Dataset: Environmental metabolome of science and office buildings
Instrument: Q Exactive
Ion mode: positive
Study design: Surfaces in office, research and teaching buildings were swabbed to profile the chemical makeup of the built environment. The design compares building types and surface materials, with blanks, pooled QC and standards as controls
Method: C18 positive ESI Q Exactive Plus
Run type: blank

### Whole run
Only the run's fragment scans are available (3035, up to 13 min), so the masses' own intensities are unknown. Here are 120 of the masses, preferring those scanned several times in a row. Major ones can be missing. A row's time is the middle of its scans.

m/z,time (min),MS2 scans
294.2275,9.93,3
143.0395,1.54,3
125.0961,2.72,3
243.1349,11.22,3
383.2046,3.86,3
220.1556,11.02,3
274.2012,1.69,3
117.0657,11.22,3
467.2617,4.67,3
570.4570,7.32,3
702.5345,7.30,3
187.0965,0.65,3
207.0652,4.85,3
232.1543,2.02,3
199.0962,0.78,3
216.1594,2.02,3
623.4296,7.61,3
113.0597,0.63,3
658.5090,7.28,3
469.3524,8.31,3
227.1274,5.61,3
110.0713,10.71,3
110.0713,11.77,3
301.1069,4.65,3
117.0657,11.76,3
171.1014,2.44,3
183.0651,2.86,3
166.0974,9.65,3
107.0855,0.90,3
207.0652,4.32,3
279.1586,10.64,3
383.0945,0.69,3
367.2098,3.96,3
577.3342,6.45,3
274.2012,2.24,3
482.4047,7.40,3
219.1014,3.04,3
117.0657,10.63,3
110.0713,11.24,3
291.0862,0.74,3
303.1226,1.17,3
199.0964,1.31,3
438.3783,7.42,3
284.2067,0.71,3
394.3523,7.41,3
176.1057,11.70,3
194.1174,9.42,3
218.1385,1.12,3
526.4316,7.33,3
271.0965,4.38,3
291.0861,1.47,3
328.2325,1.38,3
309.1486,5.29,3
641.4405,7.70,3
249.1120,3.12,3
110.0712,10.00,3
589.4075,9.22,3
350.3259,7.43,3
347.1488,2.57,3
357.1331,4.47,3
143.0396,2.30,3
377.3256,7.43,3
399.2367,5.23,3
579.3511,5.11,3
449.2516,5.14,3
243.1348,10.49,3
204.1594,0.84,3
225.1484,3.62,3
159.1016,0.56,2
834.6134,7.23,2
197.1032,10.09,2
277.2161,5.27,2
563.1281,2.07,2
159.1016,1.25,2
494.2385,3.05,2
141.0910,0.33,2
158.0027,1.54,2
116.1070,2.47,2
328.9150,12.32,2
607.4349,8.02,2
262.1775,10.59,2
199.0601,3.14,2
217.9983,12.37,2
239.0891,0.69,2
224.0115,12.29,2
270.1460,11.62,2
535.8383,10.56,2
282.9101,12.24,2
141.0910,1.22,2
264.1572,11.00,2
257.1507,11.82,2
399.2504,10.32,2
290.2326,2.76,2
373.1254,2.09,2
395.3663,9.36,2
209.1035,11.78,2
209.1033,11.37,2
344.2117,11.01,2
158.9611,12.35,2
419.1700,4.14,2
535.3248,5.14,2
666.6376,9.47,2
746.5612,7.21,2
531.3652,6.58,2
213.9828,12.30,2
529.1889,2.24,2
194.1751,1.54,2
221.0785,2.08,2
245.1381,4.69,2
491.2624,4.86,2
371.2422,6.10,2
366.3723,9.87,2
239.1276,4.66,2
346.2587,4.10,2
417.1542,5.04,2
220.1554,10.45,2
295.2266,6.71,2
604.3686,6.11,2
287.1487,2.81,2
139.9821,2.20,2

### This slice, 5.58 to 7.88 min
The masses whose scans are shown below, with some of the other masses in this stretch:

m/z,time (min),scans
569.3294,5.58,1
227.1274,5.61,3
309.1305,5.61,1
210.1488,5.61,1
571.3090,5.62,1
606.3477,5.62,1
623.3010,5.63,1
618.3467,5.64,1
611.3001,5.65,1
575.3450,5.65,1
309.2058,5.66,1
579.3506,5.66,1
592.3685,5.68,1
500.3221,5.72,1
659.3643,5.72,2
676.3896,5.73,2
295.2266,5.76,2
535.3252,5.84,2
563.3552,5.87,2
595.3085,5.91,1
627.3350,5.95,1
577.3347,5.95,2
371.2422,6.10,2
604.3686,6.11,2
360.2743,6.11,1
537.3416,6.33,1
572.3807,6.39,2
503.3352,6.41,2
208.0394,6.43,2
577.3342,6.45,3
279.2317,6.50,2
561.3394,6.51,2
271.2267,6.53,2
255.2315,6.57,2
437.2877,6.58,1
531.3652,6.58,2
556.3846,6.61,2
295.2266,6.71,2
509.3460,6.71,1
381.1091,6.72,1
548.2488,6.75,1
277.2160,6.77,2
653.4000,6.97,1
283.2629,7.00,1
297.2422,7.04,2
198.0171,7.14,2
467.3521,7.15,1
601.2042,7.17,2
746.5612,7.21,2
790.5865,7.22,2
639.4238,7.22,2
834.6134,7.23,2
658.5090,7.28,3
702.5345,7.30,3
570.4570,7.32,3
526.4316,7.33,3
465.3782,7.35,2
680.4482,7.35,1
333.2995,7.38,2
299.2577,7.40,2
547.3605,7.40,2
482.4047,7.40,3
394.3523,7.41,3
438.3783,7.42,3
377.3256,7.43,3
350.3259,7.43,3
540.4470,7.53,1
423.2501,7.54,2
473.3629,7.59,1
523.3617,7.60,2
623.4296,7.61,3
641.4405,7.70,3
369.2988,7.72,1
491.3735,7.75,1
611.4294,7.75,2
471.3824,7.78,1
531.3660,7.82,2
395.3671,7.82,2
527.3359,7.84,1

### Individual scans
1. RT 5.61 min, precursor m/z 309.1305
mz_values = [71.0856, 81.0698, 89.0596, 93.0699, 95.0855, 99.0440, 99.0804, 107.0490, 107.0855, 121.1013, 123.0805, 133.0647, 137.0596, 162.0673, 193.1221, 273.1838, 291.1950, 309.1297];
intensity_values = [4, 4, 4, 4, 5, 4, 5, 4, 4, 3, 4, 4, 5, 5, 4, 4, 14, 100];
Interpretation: Ion formula C14H22NaO6+; adduct and structure open. This ion alone may not settle the call. (p = 0.96).
Assigned peaks: m/z 71.0856 C5H11+; m/z 81.0698 C6H9+; m/z 89.0596 C4H9O2+; m/z 93.0699 C7H9+; m/z 95.0855 C7H11+; m/z 99.0440 C5H7O2+; m/z 99.0804 C6H11O+; m/z 107.0490 C7H7O+; m/z 107.0855 C8H11+; m/z 123.0805 C8H11O+; m/z 133.0647 C9H9O+; m/z 137.0596 C8H9O2+; m/z 162.0673 C10H10O2+•; m/z 193.1221 C12H17O2+; m/z 309.1297 C14H22NaO6+ (precursor)

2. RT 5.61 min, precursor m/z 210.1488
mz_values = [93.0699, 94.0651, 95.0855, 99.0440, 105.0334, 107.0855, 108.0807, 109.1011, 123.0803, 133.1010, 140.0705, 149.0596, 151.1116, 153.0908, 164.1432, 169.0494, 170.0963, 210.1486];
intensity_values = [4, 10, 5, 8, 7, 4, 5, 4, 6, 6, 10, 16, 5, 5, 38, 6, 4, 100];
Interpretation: Ion C12H20NO2+, likely [M+H]+ of C12H19NO2; structure open. (p = 0.96).
Assigned peaks: m/z 93.0699 C7H9+; m/z 94.0651 C6H8N+; m/z 95.0855 C7H11+; m/z 99.0440 C5H7O2+; m/z 105.0334 C7H5O+; m/z 107.0855 C8H11+; m/z 108.0807 C7H10N+; m/z 109.1011 C8H13+; m/z 123.0803 C8H11O+ (loss of C4H9NO); m/z 133.1010 C10H13+ (loss of C2H7NO2); m/z 140.0705 C7H10NO2+ (loss of C5H10); m/z 151.1116 C10H15O+ (loss of C2H5NO); m/z 153.0908 C9H13O2+ (loss of C3H7N); m/z 164.1432 C11H18N+ (loss of CH2O2); m/z 210.1486 C12H20NO2+ (precursor)

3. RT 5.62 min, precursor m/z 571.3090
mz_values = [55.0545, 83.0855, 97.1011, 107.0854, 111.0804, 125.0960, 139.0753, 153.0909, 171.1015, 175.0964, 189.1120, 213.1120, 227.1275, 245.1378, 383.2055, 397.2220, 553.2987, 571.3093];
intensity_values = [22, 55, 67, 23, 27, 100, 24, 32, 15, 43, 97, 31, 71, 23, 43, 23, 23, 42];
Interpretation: Ion C29H47O11+, likely [M+H]+ of C29H46O11; structure open. (p = 0.76).
Assigned peaks: m/z 55.0545 C4H7+; m/z 83.0855 C6H11+; m/z 97.1011 C7H13+; m/z 107.0854 C8H11+; m/z 111.0804 C7H11O+; m/z 139.0753 C8H11O2+; m/z 153.0909 C9H13O2+; m/z 171.1015 C9H15O3+; m/z 175.0964 C8H15O4+; m/z 189.1120 C9H17O4+; m/z 213.1120 C11H17O4+; m/z 227.1275 C12H19O4+; m/z 245.1378 C12H21O5+; m/z 383.2055 C20H31O7+; m/z 397.2220 C21H33O7+; m/z 553.2987 C29H45O10+ (loss of H2O); m/z 571.3093 C29H47O11+ (precursor)

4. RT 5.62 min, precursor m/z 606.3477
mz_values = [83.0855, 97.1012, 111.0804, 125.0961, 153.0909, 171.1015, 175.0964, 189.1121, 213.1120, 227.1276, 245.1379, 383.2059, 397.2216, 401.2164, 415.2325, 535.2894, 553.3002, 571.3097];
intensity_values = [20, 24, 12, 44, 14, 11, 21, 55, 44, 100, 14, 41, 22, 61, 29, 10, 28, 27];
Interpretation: Best ion formula, uncertain: C29H52NO12+.
Assigned peaks: m/z 83.0855 C6H11+; m/z 97.1012 C7H13+; m/z 111.0804 C7H11O+; m/z 153.0909 C9H13O2+; m/z 171.1015 C9H15O3+; m/z 175.0964 C8H15O4+; m/z 189.1121 C9H17O4+; m/z 213.1120 C11H17O4+; m/z 227.1276 C12H19O4+; m/z 245.1379 C12H21O5+; m/z 383.2059 C20H31O7+; m/z 397.2216 C21H33O7+; m/z 401.2164 C20H33O8+; m/z 415.2325 C21H35O8+; m/z 535.2894 C29H43O9+; m/z 553.3002 C29H45O10+ (loss of 2 H2O + NH3); m/z 571.3097 C29H47O11+ (loss of H2O + NH3)

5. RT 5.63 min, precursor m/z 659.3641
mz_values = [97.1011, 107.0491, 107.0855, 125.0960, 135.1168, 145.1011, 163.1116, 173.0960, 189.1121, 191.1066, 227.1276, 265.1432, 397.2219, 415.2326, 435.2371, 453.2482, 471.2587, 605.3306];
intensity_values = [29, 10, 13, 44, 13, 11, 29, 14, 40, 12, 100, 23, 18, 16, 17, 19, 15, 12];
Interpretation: Formula candidates: C33H55O13+, score 0.61. Top candidate: [M+H]+ of C33H54O13. If C33H55O13+: fragments: 605.3306 C33H49O10+, 471.2587 C24H39O9+, 453.2482 C24H37O8+, 435.2371 C24H35O7+, 415.2326 C21H35O8+, 397.2219 C21H33O7+, 265.1432 C15H21O4+, 227.1276 C12H19O4+, 191.1066 C12H15O2+, 189.1121 C9H17O4+, 173.0960 C12H13O+, 163.1116 C11H15O+, 145.1011 C11H13+, 135.1168 C10H15+, 107.0855 C8H11+, 107.0491 C7H7O+, 97.1011 C7H13+.

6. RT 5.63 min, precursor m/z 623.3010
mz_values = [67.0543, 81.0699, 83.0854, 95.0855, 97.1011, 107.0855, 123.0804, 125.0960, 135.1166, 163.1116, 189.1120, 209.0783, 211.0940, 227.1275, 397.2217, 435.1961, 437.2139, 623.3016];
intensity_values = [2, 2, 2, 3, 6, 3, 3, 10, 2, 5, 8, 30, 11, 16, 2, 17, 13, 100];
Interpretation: Best ion formula, uncertain: C30H48NaO12+. (p = 0.58).
Assigned peaks: m/z 67.0543 C5H7+; m/z 81.0699 C6H9+; m/z 83.0854 C6H11+; m/z 95.0855 C7H11+; m/z 97.1011 C7H13+; m/z 107.0855 C8H11+; m/z 123.0804 C8H11O+; m/z 135.1166 C10H15+; m/z 163.1116 C11H15O+; m/z 189.1120 C9H17O4+; m/z 209.0783 C9H14NaO4+; m/z 211.0940 C9H16NaO4+; m/z 227.1275 C12H19O4+; m/z 397.2217 C21H33O7+; m/z 437.2139 C21H34NaO8+; m/z 623.3016 C30H48NaO12+ (precursor)

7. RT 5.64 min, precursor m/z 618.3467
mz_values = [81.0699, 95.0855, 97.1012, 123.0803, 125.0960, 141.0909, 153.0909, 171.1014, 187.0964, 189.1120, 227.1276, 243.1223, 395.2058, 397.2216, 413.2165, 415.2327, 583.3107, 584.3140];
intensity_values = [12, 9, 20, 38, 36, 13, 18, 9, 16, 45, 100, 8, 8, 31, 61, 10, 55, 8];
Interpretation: Best ion formula, uncertain: C30H52NO12+. This ion alone may not settle the call. (p = 0.62).
Assigned peaks: m/z 81.0699 C6H9+; m/z 95.0855 C7H11+; m/z 97.1012 C7H13+; m/z 123.0803 C8H11O+; m/z 141.0909 C8H13O2+; m/z 153.0909 C9H13O2+; m/z 171.1014 C9H15O3+; m/z 187.0964 C9H15O4+; m/z 189.1120 C9H17O4+; m/z 227.1276 C12H19O4+; m/z 243.1223 C12H19O5+; m/z 395.2058 C21H31O7+; m/z 397.2216 C21H33O7+; m/z 413.2165 C21H33O8+; m/z 415.2327 C21H35O8+; m/z 583.3107 C30H47O11+ (loss of H2O + NH3)

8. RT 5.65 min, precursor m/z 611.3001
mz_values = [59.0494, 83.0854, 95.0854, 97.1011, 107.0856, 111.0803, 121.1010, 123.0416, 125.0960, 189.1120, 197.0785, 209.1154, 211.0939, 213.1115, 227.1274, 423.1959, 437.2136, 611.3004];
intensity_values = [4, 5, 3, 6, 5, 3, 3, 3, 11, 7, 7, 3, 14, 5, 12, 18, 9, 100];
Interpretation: Formula candidates: C33H48NaO7S+, score 0.17. Fragments with one fitting formula: 111.0803 C7H11O+, 107.0856 C8H11+, 97.1011 C7H13+, 95.0854 C7H11+, 83.0854 C6H11+, 59.0494 C3H7O+.

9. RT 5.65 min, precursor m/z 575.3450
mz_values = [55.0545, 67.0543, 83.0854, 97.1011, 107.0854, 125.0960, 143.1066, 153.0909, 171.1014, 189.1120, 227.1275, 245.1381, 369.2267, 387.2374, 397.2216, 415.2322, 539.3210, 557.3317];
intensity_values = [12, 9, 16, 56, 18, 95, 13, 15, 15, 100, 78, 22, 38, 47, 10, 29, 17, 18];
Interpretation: Best ion formula, uncertain: C29H51O11+.
Assigned peaks: m/z 55.0545 C4H7+; m/z 67.0543 C5H7+; m/z 83.0854 C6H11+; m/z 97.1011 C7H13+; m/z 107.0854 C8H11+; m/z 143.1066 C8H15O2+; m/z 153.0909 C9H13O2+; m/z 171.1014 C9H15O3+; m/z 189.1120 C9H17O4+; m/z 227.1275 C12H19O4+; m/z 245.1381 C12H21O5+; m/z 369.2267 C20H33O6+; m/z 387.2374 C20H35O7+; m/z 397.2216 C21H33O7+; m/z 415.2322 C21H35O8+; m/z 539.3210 C29H47O9+ (loss of 2 H2O); m/z 557.3317 C29H49O10+ (loss of H2O)

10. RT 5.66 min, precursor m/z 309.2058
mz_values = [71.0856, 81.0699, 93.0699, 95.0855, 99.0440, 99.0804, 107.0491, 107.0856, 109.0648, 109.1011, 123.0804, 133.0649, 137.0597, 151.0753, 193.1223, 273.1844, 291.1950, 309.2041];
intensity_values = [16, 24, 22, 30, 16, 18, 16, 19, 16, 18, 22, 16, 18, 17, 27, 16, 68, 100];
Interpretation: Tentatively the lipid FA 18:4;O2 (C18H28O4, [M+H]+). (p = 0.56).
Assigned peaks: m/z 71.0856 C5H11+; m/z 81.0699 C6H9+; m/z 93.0699 C7H9+; m/z 95.0855 C7H11+; m/z 99.0440 C5H7O2+; m/z 99.0804 C6H11O+; m/z 107.0491 C7H7O+; m/z 107.0856 C8H11+; m/z 109.0648 C7H9O+; m/z 109.1011 C8H13+; m/z 123.0804 C8H11O+; m/z 133.0649 C9H9O+; m/z 137.0597 C8H9O2+; m/z 151.0753 C9H11O2+; m/z 193.1223 C12H17O2+; m/z 273.1844 C18H25O2+ (loss of 2 H2O); m/z 291.1950 C18H27O3+ (loss of H2O); m/z 309.2041 C18H29O4+ (precursor)

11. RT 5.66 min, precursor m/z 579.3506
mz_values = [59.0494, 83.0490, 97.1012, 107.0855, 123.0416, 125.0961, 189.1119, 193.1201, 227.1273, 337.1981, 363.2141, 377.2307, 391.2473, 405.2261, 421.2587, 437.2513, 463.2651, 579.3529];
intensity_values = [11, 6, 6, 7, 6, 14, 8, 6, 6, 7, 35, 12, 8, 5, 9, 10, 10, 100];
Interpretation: Best ion formula, uncertain: C30H52NaO9+. This ion alone may not settle the call. (p = 0.72).
Assigned peaks: m/z 59.0494 C3H7O+; m/z 83.0490 C5H7O+; m/z 97.1012 C7H13+; m/z 107.0855 C8H11+; m/z 123.0416 C5H8NaO2+; m/z 189.1119 C9H17O4+; m/z 193.1201 C10H18NaO2+; m/z 227.1273 C12H19O4+; m/z 337.1981 C17H30NaO5+; m/z 363.2141 C19H32NaO5+; m/z 377.2307 C20H34NaO5+; m/z 391.2473 C23H35O5+; m/z 421.2587 C24H37O6+; m/z 437.2513 C22H38NaO7+; m/z 463.2651 C24H40NaO7+; m/z 579.3529 C30H52NaO9+ (precursor)

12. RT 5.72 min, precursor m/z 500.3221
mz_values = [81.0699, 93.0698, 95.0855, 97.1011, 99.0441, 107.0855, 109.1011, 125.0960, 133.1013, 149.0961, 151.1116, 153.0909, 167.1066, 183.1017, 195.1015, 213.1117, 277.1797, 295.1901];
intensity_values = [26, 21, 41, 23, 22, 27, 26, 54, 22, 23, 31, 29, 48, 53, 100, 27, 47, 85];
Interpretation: Ion C26H46NO8+, likely [M+NH4]+ of C26H42O8; structure open. (p = 0.94).
Assigned peaks: m/z 81.0699 C6H9+; m/z 93.0698 C7H9+; m/z 95.0855 C7H11+; m/z 97.1011 C7H13+; m/z 99.0441 C5H7O2+; m/z 107.0855 C8H11+; m/z 109.1011 C8H13+; m/z 133.1013 C10H13+; m/z 149.0961 C10H13O+; m/z 151.1116 C10H15O+; m/z 153.0909 C9H13O2+; m/z 167.1066 C10H15O2+; m/z 183.1017 C10H15O3+; m/z 195.1015 C11H15O3+; m/z 213.1117 C11H17O4+; m/z 277.1797 C17H25O3+; m/z 295.1901 C17H27O4+

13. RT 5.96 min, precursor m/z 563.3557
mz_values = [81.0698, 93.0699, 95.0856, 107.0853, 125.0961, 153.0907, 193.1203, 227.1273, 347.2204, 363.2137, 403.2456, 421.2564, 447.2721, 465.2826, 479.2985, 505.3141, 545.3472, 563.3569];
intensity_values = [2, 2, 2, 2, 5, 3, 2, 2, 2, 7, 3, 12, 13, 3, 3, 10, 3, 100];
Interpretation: Ion C30H52NaO8+, likely [M+Na]+ of C30H52O8; structure open. (p = 0.78).
Assigned peaks: m/z 81.0698 C6H9+; m/z 93.0699 C7H9+; m/z 95.0856 C7H11+; m/z 107.0853 C8H11+; m/z 153.0907 C9H13O2+; m/z 193.1203 C10H18NaO2+; m/z 227.1273 C12H19O4+; m/z 347.2204 C21H31O4+; m/z 363.2137 C19H32NaO5+; m/z 403.2456 C22H36NaO5+; m/z 421.2564 C22H38NaO6+; m/z 447.2721 C24H40NaO6+; m/z 465.2826 C24H42NaO7+ (loss of C6H10O); m/z 563.3569 C30H52NaO8+ (precursor)

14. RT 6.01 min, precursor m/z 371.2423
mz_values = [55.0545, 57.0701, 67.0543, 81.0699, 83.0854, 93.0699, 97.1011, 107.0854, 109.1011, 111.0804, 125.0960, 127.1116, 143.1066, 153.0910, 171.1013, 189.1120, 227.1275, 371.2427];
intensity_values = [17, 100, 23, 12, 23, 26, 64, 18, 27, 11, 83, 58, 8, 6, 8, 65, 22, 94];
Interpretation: Best ion formula, uncertain: C20H35O6+. (p = 0.88).
Assigned peaks: m/z 55.0545 C4H7+; m/z 57.0701 C4H9+; m/z 67.0543 C5H7+; m/z 81.0699 C6H9+; m/z 83.0854 C6H11+; m/z 93.0699 C7H9+; m/z 97.1011 C7H13+; m/z 107.0854 C8H11+; m/z 109.1011 C8H13+; m/z 111.0804 C7H11O+; m/z 127.1116 C8H15O+; m/z 143.1066 C8H15O2+; m/z 153.0910 C9H13O2+; m/z 171.1013 C9H15O3+; m/z 189.1120 C9H17O4+; m/z 227.1275 C12H19O4+; m/z 371.2427 C20H35O6+ (precursor)

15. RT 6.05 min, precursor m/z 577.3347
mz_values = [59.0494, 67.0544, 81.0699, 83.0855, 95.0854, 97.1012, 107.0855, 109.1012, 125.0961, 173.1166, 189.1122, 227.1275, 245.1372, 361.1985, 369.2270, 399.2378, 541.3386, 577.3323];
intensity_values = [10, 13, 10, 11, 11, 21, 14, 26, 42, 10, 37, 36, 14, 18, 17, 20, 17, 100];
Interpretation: Ion C30H50NaO9+, likely [M+Na]+ of C30H50O9; structure open. A better scan would help confirm this. (p = 0.73).
Assigned peaks: m/z 59.0494 C3H7O+; m/z 67.0544 C5H7+; m/z 81.0699 C6H9+; m/z 83.0855 C6H11+; m/z 95.0854 C7H11+; m/z 97.1012 C7H13+; m/z 107.0855 C8H11+; m/z 109.1012 C8H13+; m/z 173.1166 C9H17O3+; m/z 189.1122 C9H17O4+; m/z 227.1275 C12H19O4+; m/z 361.1985 C19H30NaO5+; m/z 369.2270 C20H33O6+; m/z 399.2378 C21H35O7+; m/z 577.3323 C30H50NaO9+ (precursor)

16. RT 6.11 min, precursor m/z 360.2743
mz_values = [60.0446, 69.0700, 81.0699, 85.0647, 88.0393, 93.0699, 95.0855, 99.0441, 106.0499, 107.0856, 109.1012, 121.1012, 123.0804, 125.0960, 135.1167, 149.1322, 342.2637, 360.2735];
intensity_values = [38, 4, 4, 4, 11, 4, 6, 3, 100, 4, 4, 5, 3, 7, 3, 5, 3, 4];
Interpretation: Ion C19H38NO5+, likely [M+H]+ of C19H37NO5; structure open. (p = 0.98). Likely class: Carboxylic acids and derivatives.
Assigned peaks: m/z 60.0446 C2H6NO+; m/z 69.0700 C5H9+; m/z 81.0699 C6H9+; m/z 88.0393 C3H6NO2+; m/z 95.0855 C7H11+; m/z 106.0499 C3H8NO3+; m/z 109.1012 C8H13+; m/z 149.1322 C11H17+; m/z 360.2735 C19H38NO5+ (precursor)

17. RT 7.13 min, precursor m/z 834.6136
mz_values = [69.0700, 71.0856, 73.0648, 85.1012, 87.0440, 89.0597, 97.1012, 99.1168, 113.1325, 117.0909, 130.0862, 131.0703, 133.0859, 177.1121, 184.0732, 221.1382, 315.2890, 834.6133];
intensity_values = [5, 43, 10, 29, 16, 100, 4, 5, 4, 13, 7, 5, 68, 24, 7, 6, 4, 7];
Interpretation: Tentatively CCCCCCCCCCCCCOCCOCCOCCOCCOCCOCCOCCOCCOCCOCCOCCOCCOCCOCCO or a related isomer (C41H84O15, [M+NH4]+). (p = 0.51). Likely class: Organooxygen compounds.
Assigned peaks: m/z 69.0700 C5H9+; m/z 71.0856 C5H11+; m/z 73.0648 C4H9O+; m/z 85.1012 C6H13+; m/z 87.0440 C4H7O2+; m/z 89.0597 C4H9O2+; m/z 97.1012 C7H13+; m/z 99.1168 C7H15+; m/z 113.1325 C8H17+; m/z 117.0909 C6H13O2+; m/z 131.0703 C6H11O3+; m/z 133.0859 C6H13O3+; m/z 177.1121 C8H17O4+; m/z 221.1382 C10H21O5+; m/z 315.2890 C19H39O3+; m/z 834.6133 C41H88NO15+ (precursor)
Structure candidates for C41H84O15 [M+NH4]+, most likely first: CCCCCCCCCCCCCOCCOCCOCCOCCOCCOCCOCCOCCOCCOCCOCCOCCOCCOCCO 0.37; CC(C)CCCCCCCCCCOCCOCCOCCOCCOCCOCCOCCOCCOCCOCCOCCOCCOCCOCCO 0.05; something else 0.58

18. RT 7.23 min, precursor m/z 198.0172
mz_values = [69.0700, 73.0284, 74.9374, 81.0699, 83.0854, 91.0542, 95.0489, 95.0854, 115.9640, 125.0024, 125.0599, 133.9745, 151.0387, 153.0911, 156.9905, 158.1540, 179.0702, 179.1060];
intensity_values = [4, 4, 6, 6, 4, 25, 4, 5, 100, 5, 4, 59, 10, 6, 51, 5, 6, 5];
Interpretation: No annotation.

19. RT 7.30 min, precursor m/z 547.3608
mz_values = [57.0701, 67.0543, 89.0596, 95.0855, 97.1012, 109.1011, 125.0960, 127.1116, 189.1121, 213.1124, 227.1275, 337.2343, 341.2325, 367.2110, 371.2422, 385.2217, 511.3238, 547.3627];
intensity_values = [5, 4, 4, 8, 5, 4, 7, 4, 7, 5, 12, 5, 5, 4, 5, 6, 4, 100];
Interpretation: Best ion formula, uncertain: C30H52NaO7+. This spectrum alone may not be enough to confirm it. (p = 0.58).
Assigned peaks: m/z 57.0701 C4H9+; m/z 67.0543 C5H7+; m/z 95.0855 C7H11+; m/z 97.1012 C7H13+; m/z 109.1011 C8H13+; m/z 127.1116 C8H15O+; m/z 189.1121 C9H17O4+; m/z 213.1124 C11H17O4+; m/z 227.1275 C12H19O4+; m/z 337.2343 C18H34NaO4+; m/z 341.2325 C19H33O5+; m/z 367.2110 C20H31O6+; m/z 371.2422 C20H35O6+; m/z 385.2217 C20H33O7+; m/z 547.3627 C30H52NaO7+ (precursor)

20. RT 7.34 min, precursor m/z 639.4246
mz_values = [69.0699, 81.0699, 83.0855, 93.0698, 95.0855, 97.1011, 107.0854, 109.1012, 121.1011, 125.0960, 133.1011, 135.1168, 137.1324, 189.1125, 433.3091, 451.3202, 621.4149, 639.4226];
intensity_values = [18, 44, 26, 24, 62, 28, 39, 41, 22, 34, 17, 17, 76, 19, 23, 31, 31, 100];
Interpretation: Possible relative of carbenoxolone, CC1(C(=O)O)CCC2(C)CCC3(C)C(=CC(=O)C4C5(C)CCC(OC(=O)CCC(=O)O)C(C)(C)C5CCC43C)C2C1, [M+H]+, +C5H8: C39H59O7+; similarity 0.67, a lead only. Formula candidates: C39H59O7+, score 0.90. Top candidate: [M+H]+ of C39H58O7. If C39H59O7+: fragments: 621.4149 C39H57O6+, 451.3202 C30H43O3+, 433.3091 C30H41O2+, 189.1125 C9H17O4+, 137.1324 C10H17+, 135.1168 C10H15+, 133.1011 C10H13+, 109.1012 C8H13+, 107.0854 C8H11+, 97.1011 C7H13+, 95.0855 C7H11+, 93.0698 C7H9+, 83.0855 C6H11+, 81.0699 C6H9+, 69.0699 C5H9+. Neutral losses: H2O to 621.4149.

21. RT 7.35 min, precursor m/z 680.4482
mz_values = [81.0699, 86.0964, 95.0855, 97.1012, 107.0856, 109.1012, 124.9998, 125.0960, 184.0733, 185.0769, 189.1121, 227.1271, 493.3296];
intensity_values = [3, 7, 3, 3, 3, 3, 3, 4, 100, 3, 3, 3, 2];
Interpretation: Ion formula C34H67NO10P+; adduct and structure open. (p = 0.98). Likely class: Glycerophospholipids.
Assigned peaks: m/z 86.0964 C5H12N+; m/z 184.0733 C5H15NO4P+

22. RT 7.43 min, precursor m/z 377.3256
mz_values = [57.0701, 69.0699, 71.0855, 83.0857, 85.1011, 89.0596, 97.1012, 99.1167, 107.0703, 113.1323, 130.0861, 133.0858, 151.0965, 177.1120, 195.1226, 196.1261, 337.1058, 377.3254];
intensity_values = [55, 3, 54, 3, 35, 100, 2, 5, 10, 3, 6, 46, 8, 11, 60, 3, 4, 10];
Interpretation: Tentatively 2-[2-[2-(2-tridecoxyethoxy)ethoxy]ethoxy]ethanol, CCCCCCCCCCCCCOCCOCCOCCOCCO or a related isomer (C21H44O5, [M+H]+). (p = 0.58). Likely class: Organooxygen compounds.
Assigned peaks: m/z 57.0701 C4H9+; m/z 71.0855 C5H11+; m/z 85.1011 C6H13+; m/z 99.1167 C7H15+; m/z 107.0703 C4H11O3+; m/z 151.0965 C6H15O4+; m/z 195.1226 C8H19O5+; m/z 377.3254 C21H45O5+ (precursor)

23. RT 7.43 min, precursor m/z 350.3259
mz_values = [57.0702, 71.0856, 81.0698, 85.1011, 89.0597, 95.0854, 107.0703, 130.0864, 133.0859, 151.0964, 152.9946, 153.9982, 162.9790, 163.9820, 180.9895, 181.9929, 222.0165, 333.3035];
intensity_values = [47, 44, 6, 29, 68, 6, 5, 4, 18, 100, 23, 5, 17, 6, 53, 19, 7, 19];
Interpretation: Tentatively 2-[2-(2-tridecoxyethoxy)ethoxy]ethanol, CCCCCCCCCCCCCOCCOCCOCCO or a related isomer (C19H40O4, [M+NH4]+). (p = 0.55). Likely class: Organooxygen compounds.
Assigned peaks: m/z 57.0702 C4H9+; m/z 71.0856 C5H11+; m/z 81.0698 C6H9+; m/z 85.1011 C6H13+; m/z 95.0854 C7H11+; m/z 107.0703 C4H11O3+; m/z 151.0964 C6H15O4+

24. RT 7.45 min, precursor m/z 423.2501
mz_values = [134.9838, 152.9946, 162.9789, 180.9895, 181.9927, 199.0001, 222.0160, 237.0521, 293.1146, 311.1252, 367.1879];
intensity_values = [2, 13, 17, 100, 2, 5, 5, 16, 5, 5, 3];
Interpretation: Likely dibutyl 2-dibutoxyphosphorylbutanedioate, CCCCOC(=O)CC(C(=O)OCCCC)P(=O)(OCCCC)OCCCC (C20H39O7P, [M+H]+). (p = 0.75).
Assigned peaks: m/z 152.9946 C3H6O5P+; m/z 162.9789 C4H4O5P+; m/z 180.9895 C4H6O6P+; m/z 199.0001 C4H8O7P+; m/z 237.0521 C8H14O6P+; m/z 293.1146 C12H22O6P+; m/z 311.1252 C12H24O7P+
Structure candidates for C20H39O7P [M+H]+, most likely first: dibutyl 2-dibutoxyphosphorylbutanedioate, CCCCOC(=O)CC(C(=O)OCCCC)P(=O)(OCCCC)OCCCC 0.75; something else 0.25

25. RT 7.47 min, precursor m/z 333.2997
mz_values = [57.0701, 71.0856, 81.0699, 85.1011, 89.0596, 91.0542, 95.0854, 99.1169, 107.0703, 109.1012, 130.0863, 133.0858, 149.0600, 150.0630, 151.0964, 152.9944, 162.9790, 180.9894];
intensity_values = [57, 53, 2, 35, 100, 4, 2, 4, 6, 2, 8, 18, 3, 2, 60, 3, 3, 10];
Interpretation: Appears at about the same time as scan 23, and the two masses fit one molecule, C19H40O4, as [M+NH4]+ there and [M+H]+ here. Tentatively 2-[2-(2-tridecoxyethoxy)ethoxy]ethanol, CCCCCCCCCCCCCOCCOCCOCCO or a related isomer (C19H40O4, [M+H]+). (p = 0.64). Likely class: Organooxygen compounds.
Assigned peaks: m/z 57.0701 C4H9+; m/z 71.0856 C5H11+; m/z 85.1011 C6H13+; m/z 91.0542 C7H7+; m/z 107.0703 C4H11O3+; m/z 151.0964 C6H15O4+

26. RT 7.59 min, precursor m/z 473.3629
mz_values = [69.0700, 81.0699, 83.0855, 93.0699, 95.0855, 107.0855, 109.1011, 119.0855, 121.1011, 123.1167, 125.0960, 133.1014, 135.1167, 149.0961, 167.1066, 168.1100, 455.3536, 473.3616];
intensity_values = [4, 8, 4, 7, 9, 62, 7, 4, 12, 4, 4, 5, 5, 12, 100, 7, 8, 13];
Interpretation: Ion formula C30H49O4+; adduct and structure open. (p = 1.00).
Assigned peaks: m/z 69.0700 C5H9+; m/z 81.0699 C6H9+; m/z 83.0855 C6H11+; m/z 93.0699 C7H9+; m/z 95.0855 C7H11+; m/z 107.0855 C8H11+; m/z 109.1011 C8H13+; m/z 123.1167 C9H15+; m/z 133.1014 C10H13+; m/z 135.1167 C10H15+; m/z 149.0961 C10H13O+; m/z 167.1066 C10H15O2+; m/z 473.3616 C30H49O4+ (precursor)

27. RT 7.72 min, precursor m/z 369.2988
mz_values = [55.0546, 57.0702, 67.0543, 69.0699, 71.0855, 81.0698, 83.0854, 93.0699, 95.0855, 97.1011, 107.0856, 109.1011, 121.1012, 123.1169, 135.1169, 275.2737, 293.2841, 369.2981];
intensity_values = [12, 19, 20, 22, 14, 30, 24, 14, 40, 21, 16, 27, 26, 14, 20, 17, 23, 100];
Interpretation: Ion formula C22H41O4+; adduct and structure open. (p = 1.00).
Assigned peaks: m/z 55.0546 C4H7+; m/z 57.0702 C4H9+; m/z 67.0543 C5H7+; m/z 69.0699 C5H9+; m/z 71.0855 C5H11+; m/z 81.0698 C6H9+; m/z 83.0854 C6H11+; m/z 93.0699 C7H9+; m/z 95.0855 C7H11+; m/z 97.1011 C7H13+; m/z 107.0856 C8H11+; m/z 109.1011 C8H13+; m/z 123.1169 C9H15+; m/z 135.1169 C10H15+; m/z 275.2737 C20H35+ (loss of C2H6O4); m/z 293.2841 C20H37O+ (loss of C2H4O3); m/z 369.2981 C22H41O4+ (precursor)

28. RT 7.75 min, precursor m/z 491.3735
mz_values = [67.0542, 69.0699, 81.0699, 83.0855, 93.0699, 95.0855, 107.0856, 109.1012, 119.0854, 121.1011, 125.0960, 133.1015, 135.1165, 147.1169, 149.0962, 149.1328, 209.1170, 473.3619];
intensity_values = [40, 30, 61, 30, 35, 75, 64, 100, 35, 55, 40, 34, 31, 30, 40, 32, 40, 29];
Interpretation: Ion formula C30H51O5+; adduct and structure open. (p = 1.00).
Assigned peaks: m/z 67.0542 C5H7+; m/z 69.0699 C5H9+; m/z 81.0699 C6H9+; m/z 83.0855 C6H11+; m/z 93.0699 C7H9+; m/z 95.0855 C7H11+; m/z 107.0856 C8H11+; m/z 109.1012 C8H13+; m/z 119.0854 C9H11+; m/z 133.1015 C10H13+; m/z 135.1165 C10H15+; m/z 147.1169 C11H15+; m/z 149.0962 C10H13O+; m/z 149.1328 C11H17+; m/z 209.1170 C12H17O3+; m/z 473.3619 C30H49O4+ (loss of H2O)

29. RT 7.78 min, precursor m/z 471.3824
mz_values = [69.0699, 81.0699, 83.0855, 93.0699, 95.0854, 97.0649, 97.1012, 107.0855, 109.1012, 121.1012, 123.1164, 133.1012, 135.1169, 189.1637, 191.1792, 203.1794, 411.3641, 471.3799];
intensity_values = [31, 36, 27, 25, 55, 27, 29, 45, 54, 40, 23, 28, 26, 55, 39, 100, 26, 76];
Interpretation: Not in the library, but it fragments like 17(21)-Hopen-6-one (CC(C)C1=C2CCC3(C)C(CCC4C5(C)CCCC(C)(C)C5C(=O)CC43C)C2(C)CC1) offset by +46.0055 = +CH2O2. That gives C31H50O3 ([M+H]+). Treat the relationship as a lead only.
Assigned peaks: m/z 69.0699 C5H9+; m/z 81.0699 C6H9+; m/z 83.0855 C6H11+; m/z 93.0699 C7H9+; m/z 95.0854 C7H11+; m/z 97.0649 C6H9O+; m/z 97.1012 C7H13+; m/z 107.0855 C8H11+; m/z 109.1012 C8H13+; m/z 123.1164 C9H15+; m/z 133.1012 C10H13+; m/z 135.1169 C10H15+; m/z 189.1637 C14H21+; m/z 191.1792 C14H23+; m/z 203.1794 C15H23+; m/z 471.3799 C31H51O3+ (precursor)

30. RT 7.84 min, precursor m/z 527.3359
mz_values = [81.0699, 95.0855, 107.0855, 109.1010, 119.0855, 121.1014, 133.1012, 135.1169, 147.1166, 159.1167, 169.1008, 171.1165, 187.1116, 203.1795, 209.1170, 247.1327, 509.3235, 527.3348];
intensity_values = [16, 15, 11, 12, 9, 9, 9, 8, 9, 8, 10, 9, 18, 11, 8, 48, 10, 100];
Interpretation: Best ion formula, uncertain: C32H47O6+. (p = 0.63).
Assigned peaks: m/z 81.0699 C6H9+; m/z 95.0855 C7H11+; m/z 107.0855 C8H11+; m/z 109.1010 C8H13+; m/z 119.0855 C9H11+; m/z 133.1012 C10H13+; m/z 135.1169 C10H15+; m/z 147.1166 C11H15+; m/z 159.1167 C12H15+; m/z 169.1008 C13H13+; m/z 171.1165 C13H15+; m/z 187.1116 C13H15O+; m/z 203.1795 C15H23+; m/z 209.1170 C12H17O3+; m/z 247.1327 C15H19O3+; m/z 527.3348 C32H47O6+ (precursor)

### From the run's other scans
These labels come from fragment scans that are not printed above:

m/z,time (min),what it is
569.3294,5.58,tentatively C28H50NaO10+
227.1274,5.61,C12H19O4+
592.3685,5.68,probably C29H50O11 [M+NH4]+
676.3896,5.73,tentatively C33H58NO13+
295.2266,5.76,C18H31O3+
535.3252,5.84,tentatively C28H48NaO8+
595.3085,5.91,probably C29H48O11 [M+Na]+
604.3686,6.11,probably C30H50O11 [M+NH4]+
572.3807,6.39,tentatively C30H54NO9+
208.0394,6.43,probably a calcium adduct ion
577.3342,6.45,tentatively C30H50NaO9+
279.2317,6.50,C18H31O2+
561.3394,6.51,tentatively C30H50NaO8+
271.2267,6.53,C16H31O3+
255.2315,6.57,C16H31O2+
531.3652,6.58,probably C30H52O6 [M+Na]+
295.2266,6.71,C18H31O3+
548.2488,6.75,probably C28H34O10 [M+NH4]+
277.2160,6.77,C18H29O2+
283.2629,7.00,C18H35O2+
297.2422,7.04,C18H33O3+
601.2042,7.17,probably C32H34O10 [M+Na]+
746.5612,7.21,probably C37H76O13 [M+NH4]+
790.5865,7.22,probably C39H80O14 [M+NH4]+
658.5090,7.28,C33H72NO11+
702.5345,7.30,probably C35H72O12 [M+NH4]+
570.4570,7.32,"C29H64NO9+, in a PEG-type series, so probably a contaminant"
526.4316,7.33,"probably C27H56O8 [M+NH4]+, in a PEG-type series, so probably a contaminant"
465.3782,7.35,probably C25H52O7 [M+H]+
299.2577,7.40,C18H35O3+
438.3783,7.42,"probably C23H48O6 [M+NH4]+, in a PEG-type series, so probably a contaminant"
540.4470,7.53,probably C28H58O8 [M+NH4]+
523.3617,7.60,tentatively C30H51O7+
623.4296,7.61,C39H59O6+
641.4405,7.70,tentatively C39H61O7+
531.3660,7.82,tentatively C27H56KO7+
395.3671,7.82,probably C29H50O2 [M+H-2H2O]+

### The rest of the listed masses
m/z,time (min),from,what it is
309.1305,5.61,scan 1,probably C14H22NaO6+
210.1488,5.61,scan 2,probably C12H19NO2 [M+H]+
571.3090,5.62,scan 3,probably C29H46O11 [M+H]+
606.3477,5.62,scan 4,tentatively C29H52NO12+
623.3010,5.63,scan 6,tentatively C30H48NaO12+
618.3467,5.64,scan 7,tentatively C30H52NO12+
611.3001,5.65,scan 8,unknown
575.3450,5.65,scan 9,tentatively C29H51O11+
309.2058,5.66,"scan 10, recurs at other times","tentatively FA 18:4;O2, C18H28O4 [M+H]+ (perhaps background, or a peak's tail)"
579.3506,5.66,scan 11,tentatively C30H52NaO9+
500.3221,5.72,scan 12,probably C26H42O8 [M+NH4]+
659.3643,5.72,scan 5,unknown
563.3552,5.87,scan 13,probably C30H52O8 [M+Na]+
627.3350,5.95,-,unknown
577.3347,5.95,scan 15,probably C30H50O9 [M+Na]+
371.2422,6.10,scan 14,tentatively C20H35O6+
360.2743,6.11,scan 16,probably C19H37NO5 [M+H]+
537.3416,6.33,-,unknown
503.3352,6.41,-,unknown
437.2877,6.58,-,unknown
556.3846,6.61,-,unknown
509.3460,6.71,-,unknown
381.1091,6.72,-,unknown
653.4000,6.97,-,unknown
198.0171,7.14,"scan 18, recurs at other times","unknown (perhaps background, or a peak's tail)"
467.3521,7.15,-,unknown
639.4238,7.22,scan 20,unknown
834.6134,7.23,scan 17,"tentatively CCCCCCCCCCCCCOCCOCCOCCOCCOCCOCCOCCOCCOCCOCCOCCOCCOCCOCCO or an isomer, C41H84O15 [M+NH4]+, usually a lab contaminant"
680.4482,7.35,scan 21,C34H67NO10P+
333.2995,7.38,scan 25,"tentatively 2-[2-(2-tridecoxyethoxy)ethoxy]ethanol or an isomer, C19H40O4 [M+H]+, usually a lab contaminant"
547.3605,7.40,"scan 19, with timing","tentatively C30H52NaO7+, though it may just be [M+K]+ of the molecule that gives 526.4316 (C27H56O8)"
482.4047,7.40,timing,probably [M+NH4]+ of the molecule that gives 465.3782 (C25H52O7)
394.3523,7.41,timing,"probably [M+NH4]+ of the molecule that gives 377.3256 (C21H44O5), usually a lab contaminant"
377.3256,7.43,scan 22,"tentatively 2-[2-[2-(2-tridecoxyethoxy)ethoxy]ethoxy]ethanol or an isomer, C21H44O5 [M+H]+, usually a lab contaminant"
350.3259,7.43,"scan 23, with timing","probably [M+NH4]+ of the molecule that gives 333.2995 (tentatively 2-[2-(2-tridecoxyethoxy)ethoxy]ethanol or an isomer), usually a lab contaminant"
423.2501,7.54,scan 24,"likely dibutyl 2-dibutoxyphosphorylbutanedioate, C20H39O7P [M+H]+, usually a lab contaminant"
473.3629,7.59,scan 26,C30H49O4+
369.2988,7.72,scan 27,C22H41O4+
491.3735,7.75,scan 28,C30H51O5+
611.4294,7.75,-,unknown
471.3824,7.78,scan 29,probably C31H50O3 [M+H]+
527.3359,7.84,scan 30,tentatively C32H47O6+

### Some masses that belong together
- At 7.35 min, 2 masses probably come from one molecule, C25H52O7: 465.3782 [M+H]+ and 482.4047 [M+NH4]+.
- At 7.38 min, 2 masses probably come from one molecule, tentatively 2-[2-(2-tridecoxyethoxy)ethoxy]ethanol or an isomer (C19H40O4), usually a lab contaminant: 333.2995 [M+H]+ and 350.3259 [M+NH4]+.
- At 7.43 min, 2 masses probably come from one molecule, tentatively 2-[2-[2-(2-tridecoxyethoxy)ethoxy]ethoxy]ethanol or an isomer (C21H44O5), usually a lab contaminant: 377.3256 [M+H]+ and 394.3523 [M+NH4]+.